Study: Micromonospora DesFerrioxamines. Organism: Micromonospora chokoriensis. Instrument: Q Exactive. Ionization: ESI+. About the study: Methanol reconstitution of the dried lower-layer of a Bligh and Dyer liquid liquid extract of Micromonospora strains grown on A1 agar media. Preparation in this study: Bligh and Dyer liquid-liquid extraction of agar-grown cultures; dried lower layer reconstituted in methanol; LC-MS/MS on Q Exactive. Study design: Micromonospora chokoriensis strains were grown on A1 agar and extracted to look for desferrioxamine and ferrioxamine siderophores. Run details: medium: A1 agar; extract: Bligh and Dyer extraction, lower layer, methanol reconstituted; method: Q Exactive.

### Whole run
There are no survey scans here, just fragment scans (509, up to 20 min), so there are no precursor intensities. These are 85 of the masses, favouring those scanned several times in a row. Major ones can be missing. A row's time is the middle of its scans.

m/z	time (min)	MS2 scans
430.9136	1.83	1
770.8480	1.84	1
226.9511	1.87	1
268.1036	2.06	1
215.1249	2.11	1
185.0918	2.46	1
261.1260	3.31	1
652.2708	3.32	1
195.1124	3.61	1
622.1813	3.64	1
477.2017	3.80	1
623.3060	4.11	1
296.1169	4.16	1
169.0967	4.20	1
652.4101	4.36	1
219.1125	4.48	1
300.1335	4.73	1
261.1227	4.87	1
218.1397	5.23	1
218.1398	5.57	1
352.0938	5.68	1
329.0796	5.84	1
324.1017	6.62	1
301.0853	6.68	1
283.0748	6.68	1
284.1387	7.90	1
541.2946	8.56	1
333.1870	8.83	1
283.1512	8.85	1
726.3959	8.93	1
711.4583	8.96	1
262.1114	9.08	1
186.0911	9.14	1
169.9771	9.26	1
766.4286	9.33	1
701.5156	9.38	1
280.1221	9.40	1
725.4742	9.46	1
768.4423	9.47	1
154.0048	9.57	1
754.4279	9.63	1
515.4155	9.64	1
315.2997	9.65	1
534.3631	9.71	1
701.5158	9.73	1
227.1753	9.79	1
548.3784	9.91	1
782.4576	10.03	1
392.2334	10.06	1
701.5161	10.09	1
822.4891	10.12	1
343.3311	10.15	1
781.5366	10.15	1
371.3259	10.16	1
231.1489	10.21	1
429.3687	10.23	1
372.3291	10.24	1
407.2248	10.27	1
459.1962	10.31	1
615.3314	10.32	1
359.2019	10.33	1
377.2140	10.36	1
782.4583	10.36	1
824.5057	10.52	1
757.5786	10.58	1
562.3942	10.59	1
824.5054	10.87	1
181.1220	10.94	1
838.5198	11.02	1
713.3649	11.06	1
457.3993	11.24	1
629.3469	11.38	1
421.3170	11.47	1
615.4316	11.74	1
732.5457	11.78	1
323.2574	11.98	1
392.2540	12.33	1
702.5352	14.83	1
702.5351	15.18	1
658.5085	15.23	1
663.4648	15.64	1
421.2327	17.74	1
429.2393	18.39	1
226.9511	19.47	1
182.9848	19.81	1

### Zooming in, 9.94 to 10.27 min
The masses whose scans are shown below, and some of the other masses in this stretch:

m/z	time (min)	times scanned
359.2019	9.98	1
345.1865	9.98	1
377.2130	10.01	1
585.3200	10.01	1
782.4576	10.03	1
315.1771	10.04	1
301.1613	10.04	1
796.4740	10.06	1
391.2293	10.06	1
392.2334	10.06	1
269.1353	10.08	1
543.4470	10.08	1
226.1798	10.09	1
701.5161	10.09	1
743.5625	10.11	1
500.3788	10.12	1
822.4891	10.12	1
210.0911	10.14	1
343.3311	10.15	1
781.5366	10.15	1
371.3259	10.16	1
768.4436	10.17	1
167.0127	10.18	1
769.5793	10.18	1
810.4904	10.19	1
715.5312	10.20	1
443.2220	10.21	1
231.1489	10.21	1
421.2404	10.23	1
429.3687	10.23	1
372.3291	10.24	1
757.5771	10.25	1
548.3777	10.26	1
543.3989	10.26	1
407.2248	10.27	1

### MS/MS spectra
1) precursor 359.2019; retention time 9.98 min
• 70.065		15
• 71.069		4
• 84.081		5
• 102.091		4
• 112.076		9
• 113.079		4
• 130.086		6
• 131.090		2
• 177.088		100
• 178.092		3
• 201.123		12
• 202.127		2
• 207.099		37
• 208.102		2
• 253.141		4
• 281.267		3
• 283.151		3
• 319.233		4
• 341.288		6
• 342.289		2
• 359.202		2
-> Ion formula C14H27N6O5+; adduct and structure open. Class: Organonitrogen compounds.
Fragment ions:
m/z 359.202 C14H27N6O5+ (precursor)
m/z 253.141 C10H17N6O2+
m/z 201.123 C9H17N2O3+
m/z 177.088 C7H9N6+
m/z 130.086 C6H12NO2+
m/z 112.076 C6H10NO+
m/z 84.081 C5H10N+
m/z 70.065 C4H8N+

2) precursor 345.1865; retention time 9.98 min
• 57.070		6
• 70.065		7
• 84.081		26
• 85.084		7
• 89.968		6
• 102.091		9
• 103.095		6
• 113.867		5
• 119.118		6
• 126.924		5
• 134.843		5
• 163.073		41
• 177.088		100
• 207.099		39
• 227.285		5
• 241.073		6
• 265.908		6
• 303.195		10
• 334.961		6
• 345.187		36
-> Fragments with one fitting formula: 119.118 C5H15N2O+, 102.091 C5H12NO+, 84.081 C5H10N+, 70.065 C4H8N+, 57.070 C4H9+.

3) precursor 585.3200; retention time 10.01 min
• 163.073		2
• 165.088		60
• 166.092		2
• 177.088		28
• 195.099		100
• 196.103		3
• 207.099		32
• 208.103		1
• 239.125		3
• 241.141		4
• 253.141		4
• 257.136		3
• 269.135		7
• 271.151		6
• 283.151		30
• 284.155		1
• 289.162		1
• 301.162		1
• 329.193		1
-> No annotation.

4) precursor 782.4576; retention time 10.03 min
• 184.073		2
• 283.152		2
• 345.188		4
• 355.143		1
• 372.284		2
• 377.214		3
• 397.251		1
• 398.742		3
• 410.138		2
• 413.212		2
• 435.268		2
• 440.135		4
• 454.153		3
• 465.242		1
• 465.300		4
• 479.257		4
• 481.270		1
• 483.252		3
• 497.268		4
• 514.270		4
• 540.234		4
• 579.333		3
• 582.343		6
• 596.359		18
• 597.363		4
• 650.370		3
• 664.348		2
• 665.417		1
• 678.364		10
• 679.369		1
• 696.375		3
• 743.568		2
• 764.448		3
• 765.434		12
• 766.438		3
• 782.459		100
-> Neutral losses: NH3 to 765.434, H2O to 764.448.

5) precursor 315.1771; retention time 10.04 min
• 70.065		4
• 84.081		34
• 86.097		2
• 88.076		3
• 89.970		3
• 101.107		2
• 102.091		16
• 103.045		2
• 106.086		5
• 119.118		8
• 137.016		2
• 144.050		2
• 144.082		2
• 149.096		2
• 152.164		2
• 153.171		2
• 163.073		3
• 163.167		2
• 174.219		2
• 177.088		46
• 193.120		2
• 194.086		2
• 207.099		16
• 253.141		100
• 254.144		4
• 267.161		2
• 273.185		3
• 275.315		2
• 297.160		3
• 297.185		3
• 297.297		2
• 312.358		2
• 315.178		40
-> Fragments with one fitting formula: 119.118 C5H15N2O+, 102.091 C5H12NO+, 84.081 C5H10N+. Ranked ion formulas (unconfirmed): C12H23N6O4+ 0.11.

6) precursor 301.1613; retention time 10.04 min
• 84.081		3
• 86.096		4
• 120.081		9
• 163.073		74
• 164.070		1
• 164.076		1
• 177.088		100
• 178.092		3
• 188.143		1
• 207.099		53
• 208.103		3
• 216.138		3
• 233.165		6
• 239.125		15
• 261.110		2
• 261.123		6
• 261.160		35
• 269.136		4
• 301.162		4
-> Unassigned.

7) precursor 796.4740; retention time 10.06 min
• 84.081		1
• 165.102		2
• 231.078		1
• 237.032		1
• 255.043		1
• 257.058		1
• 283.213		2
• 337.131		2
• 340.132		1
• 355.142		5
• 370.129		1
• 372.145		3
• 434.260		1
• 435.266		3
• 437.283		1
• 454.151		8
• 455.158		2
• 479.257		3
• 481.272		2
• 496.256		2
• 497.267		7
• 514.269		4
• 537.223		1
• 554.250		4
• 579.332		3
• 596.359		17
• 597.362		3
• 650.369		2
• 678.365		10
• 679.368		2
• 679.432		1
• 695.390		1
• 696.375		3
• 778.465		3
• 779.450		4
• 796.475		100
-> Neutral losses: NH3 to 779.450, H2O to 778.465. Fragments with one fitting formula: 165.102 C9H13N2O+, 84.081 C5H10N+.

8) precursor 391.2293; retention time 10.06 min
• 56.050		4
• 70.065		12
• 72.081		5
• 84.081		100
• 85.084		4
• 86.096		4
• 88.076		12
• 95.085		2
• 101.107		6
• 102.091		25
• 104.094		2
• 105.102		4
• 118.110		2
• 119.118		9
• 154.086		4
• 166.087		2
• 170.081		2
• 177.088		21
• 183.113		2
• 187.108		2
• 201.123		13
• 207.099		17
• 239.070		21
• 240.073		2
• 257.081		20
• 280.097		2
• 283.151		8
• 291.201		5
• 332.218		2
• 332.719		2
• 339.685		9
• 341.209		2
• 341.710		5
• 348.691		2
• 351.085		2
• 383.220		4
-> [M+H]+ of C15H30N6O6, probably Hexa(methoxymethyl)melamine, COCN(COC)c1nc(N(COC)COC)nc(N(COC)COC)n1. Class: Organonitrogen compounds. This scan alone may not settle the call.
Fragment ions:
m/z 207.099 C8H11N6O+
m/z 201.123 C9H17N2O3+
m/z 177.088 C7H9N6+
m/z 119.118 C5H15N2O+
m/z 102.091 C5H12NO+
m/z 101.107 C5H13N2+
m/z 88.076 C4H10NO+
m/z 86.096 C5H12N+
m/z 84.081 C5H10N+
m/z 72.081 C4H10N+
m/z 70.065 C4H8N+
m/z 56.050 C3H6N+
Candidates for C15H30N6O6 [M+H]+, with the chance of each:
Hexa(methoxymethyl)melamine, COCN(COC)c1nc(N(COC)COC)nc(N(COC)COC)n1 0.80
other 0.20

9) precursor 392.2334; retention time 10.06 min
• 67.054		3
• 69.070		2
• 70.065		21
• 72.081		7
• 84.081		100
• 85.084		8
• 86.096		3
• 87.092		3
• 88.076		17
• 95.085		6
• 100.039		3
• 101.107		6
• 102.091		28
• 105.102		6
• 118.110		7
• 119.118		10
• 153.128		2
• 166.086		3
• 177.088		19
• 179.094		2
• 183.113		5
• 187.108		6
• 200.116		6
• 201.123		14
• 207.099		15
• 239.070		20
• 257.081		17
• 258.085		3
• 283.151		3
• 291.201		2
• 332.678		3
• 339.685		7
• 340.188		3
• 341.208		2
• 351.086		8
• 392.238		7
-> Fragments with one fitting formula: 119.118 C5H15N2O+, 105.102 C4H13N2O+, 102.091 C5H12NO+, 101.107 C5H13N2+, 95.085 C7H11+, 88.076 C4H10NO+, 84.081 C5H10N+, 72.081 C4H10N+, 70.065 C4H8N+.

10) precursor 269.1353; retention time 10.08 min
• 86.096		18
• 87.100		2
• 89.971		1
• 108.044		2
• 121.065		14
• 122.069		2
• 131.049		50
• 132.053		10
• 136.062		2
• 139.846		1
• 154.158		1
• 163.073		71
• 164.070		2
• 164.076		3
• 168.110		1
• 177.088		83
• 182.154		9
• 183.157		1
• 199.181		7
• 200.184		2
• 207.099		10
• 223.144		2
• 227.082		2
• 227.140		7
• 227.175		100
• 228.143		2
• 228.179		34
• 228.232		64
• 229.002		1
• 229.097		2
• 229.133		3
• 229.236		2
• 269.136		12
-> Fragments with one fitting formula: 86.096 C5H12N+.

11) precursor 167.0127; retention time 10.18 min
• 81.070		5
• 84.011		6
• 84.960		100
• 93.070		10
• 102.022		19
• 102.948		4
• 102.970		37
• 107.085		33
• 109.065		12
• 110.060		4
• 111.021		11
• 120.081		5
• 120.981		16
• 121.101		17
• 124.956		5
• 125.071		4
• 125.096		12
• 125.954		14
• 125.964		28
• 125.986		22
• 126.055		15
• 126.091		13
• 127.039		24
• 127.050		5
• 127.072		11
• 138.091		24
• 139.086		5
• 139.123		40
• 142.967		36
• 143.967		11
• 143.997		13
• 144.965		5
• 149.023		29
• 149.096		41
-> No confident match or formula.

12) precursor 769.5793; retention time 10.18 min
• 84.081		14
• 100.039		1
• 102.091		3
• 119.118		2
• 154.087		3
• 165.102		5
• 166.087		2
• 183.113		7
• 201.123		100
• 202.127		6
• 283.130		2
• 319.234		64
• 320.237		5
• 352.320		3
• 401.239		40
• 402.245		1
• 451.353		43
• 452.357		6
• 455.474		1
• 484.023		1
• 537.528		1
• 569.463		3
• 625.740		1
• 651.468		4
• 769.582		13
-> Fragments with one fitting formula: 165.102 C9H13N2O+, 84.081 C5H10N+.

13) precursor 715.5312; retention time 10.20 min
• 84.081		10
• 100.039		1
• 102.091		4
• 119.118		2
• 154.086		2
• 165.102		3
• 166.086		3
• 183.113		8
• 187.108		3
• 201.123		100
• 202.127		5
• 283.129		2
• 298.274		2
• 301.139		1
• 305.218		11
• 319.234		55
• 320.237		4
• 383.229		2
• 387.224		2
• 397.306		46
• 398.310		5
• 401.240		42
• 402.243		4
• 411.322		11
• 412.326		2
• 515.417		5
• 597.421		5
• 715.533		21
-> [M+H]+ of C36H70N6O8; a weak lead is CCCCCCCCCCCCC(=O)N(O)CCCCCNC(=O)CCC(=O)N(O)CCCCCNC(=O)CCC(=O)N(O)CCCCCN or something close to it. Class: Fatty Acyls.
Fragment ions:
m/z 715.533 C36H71N6O8+ (precursor)
m/z 597.421 C31H57N4O7+
m/z 515.417 C27H55N4O5+
m/z 411.322 C23H43N2O4+
m/z 401.240 C18H33N4O6+
m/z 397.306 C22H41N2O4+
m/z 319.234 C14H31N4O4+
m/z 305.218 C13H29N4O4+
m/z 201.123 C9H17N2O3+
m/z 183.113 C9H15N2O2+
m/z 84.081 C5H10N+
Candidates for C36H70N6O8 [M+H]+, with the chance of each:
CCCCCCCCCCCCC(=O)N(O)CCCCCNC(=O)CCC(=O)N(O)CCCCCNC(=O)CCC(=O)N(O)CCCCCN 0.31
CC(C)CCCCCCCCCC(=O)N(O)CCCCCNC(=O)CCC(=O)N(O)CCCCCNC(=O)CCC(=O)N(O)CCCCCN 0.29
other 0.40

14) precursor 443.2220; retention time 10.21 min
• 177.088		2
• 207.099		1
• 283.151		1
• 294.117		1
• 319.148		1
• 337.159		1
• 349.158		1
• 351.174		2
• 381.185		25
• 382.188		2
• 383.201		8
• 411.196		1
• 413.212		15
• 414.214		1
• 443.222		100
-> Ion formula probably C16H32N6NaO7+.
Fragment ions:
m/z 443.222 C16H32N6NaO7+ (precursor)
m/z 413.212 C15H30N6NaO6+
m/z 383.201 C14H28N6NaO5+
m/z 381.185 C14H26N6NaO5+
m/z 351.174 C13H24N6NaO4+
m/z 294.117 C10H17N5NaO4+

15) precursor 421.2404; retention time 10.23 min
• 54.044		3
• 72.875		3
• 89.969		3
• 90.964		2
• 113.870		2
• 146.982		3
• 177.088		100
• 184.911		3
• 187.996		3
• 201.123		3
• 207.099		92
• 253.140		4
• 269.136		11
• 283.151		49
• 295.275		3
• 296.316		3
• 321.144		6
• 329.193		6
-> [M+H]+ of C16H32N6O7, probably COCOCN(COC)c1nc(N(COC)COC)nc(N(COC)COC)n1. Class: Organonitrogen compounds.
Fragment ions:
m/z 329.193 C13H25N6O4+
m/z 207.099 C8H11N6O+
m/z 177.088 C7H9N6+
Candidates for C16H32N6O7 [M+H]+, with the chance of each:
COCOCN(COC)c1nc(N(COC)COC)nc(N(COC)COC)n1 0.74
other 0.26

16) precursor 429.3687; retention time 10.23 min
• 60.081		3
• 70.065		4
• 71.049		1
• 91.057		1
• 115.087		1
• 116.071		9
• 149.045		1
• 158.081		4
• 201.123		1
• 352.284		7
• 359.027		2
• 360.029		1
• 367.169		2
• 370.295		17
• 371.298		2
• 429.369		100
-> Ion formula probably C24H49N2O4+. Class: Carboxylic acids and derivatives.
Fragment ions:
m/z 429.369 C24H49N2O4+ (precursor)
m/z 370.295 C21H40NO4+
m/z 352.284 C21H38NO3+
m/z 158.081 C7H12NO3+
m/z 116.071 C5H10NO2+
m/z 70.065 C4H8N+
m/z 60.081 C3H10N+

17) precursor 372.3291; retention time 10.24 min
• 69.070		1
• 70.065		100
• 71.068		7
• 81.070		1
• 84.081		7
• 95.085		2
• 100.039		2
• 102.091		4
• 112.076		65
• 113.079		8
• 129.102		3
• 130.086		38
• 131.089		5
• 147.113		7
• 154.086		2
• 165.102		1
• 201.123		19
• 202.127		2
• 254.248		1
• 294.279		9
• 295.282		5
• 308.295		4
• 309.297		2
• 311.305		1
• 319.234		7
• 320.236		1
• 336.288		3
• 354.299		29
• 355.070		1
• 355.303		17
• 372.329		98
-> Ion formula probably C21H43N2O3+. The selected precursor is its M+1 isotope peak.

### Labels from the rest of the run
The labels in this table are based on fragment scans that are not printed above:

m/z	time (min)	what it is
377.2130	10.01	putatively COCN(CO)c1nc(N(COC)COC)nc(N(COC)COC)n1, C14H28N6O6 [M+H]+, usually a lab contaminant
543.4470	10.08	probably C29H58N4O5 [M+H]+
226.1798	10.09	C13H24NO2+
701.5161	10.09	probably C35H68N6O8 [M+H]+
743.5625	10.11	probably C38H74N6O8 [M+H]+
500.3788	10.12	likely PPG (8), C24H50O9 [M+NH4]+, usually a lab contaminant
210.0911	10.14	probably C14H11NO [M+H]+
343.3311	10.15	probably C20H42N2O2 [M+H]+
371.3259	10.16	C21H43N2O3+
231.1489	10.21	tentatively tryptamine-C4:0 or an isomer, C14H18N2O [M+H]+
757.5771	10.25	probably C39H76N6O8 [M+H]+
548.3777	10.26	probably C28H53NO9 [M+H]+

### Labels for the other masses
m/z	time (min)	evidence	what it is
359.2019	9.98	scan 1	C14H27N6O5+
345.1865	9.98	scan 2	unknown
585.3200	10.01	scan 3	unknown
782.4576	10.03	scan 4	unknown
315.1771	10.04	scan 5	unknown
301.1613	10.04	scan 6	unknown
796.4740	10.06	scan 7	unknown
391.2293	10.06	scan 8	likely Hexa(methoxymethyl)melamine, C15H30N6O6 [M+H]+, usually a lab contaminant
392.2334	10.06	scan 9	unknown
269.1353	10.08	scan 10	unknown
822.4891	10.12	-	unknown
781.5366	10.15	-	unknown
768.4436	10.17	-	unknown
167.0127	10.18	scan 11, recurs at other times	unknown (perhaps background, or a peak's tail)
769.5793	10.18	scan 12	unknown
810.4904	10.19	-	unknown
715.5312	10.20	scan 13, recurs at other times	tentatively CCCCCCCCCCCCC(=O)N(O)CCCCCNC(=O)CCC(=O)N(O)CCCCCNC(=O)CCC(=O)N(O)CCCCCN or an isomer, C36H70N6O8 [M+H]+ (perhaps background, or a peak's tail)
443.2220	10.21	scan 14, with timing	probably [M+Na]+ of the molecule that gives 421.2404 (likely COCOCN(COC)c1nc(N(COC)COC)nc(N(COC)COC)n1), usually a lab contaminant
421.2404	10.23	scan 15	likely COCOCN(COC)c1nc(N(COC)COC)nc(N(COC)COC)n1, C16H32N6O7 [M+H]+, usually a lab contaminant
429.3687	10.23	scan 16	tentatively C24H49N2O4+
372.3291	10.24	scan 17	perhaps an isotope peak of C21H43N2O3+
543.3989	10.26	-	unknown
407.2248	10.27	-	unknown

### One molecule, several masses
- At 10.23 min, 2 masses probably come from one molecule, likely COCOCN(COC)c1nc(N(COC)COC)nc(N(COC)COC)n1 (C16H32N6O7), usually a lab contaminant: 421.2404 [M+H]+ and 443.2220 [M+Na]+.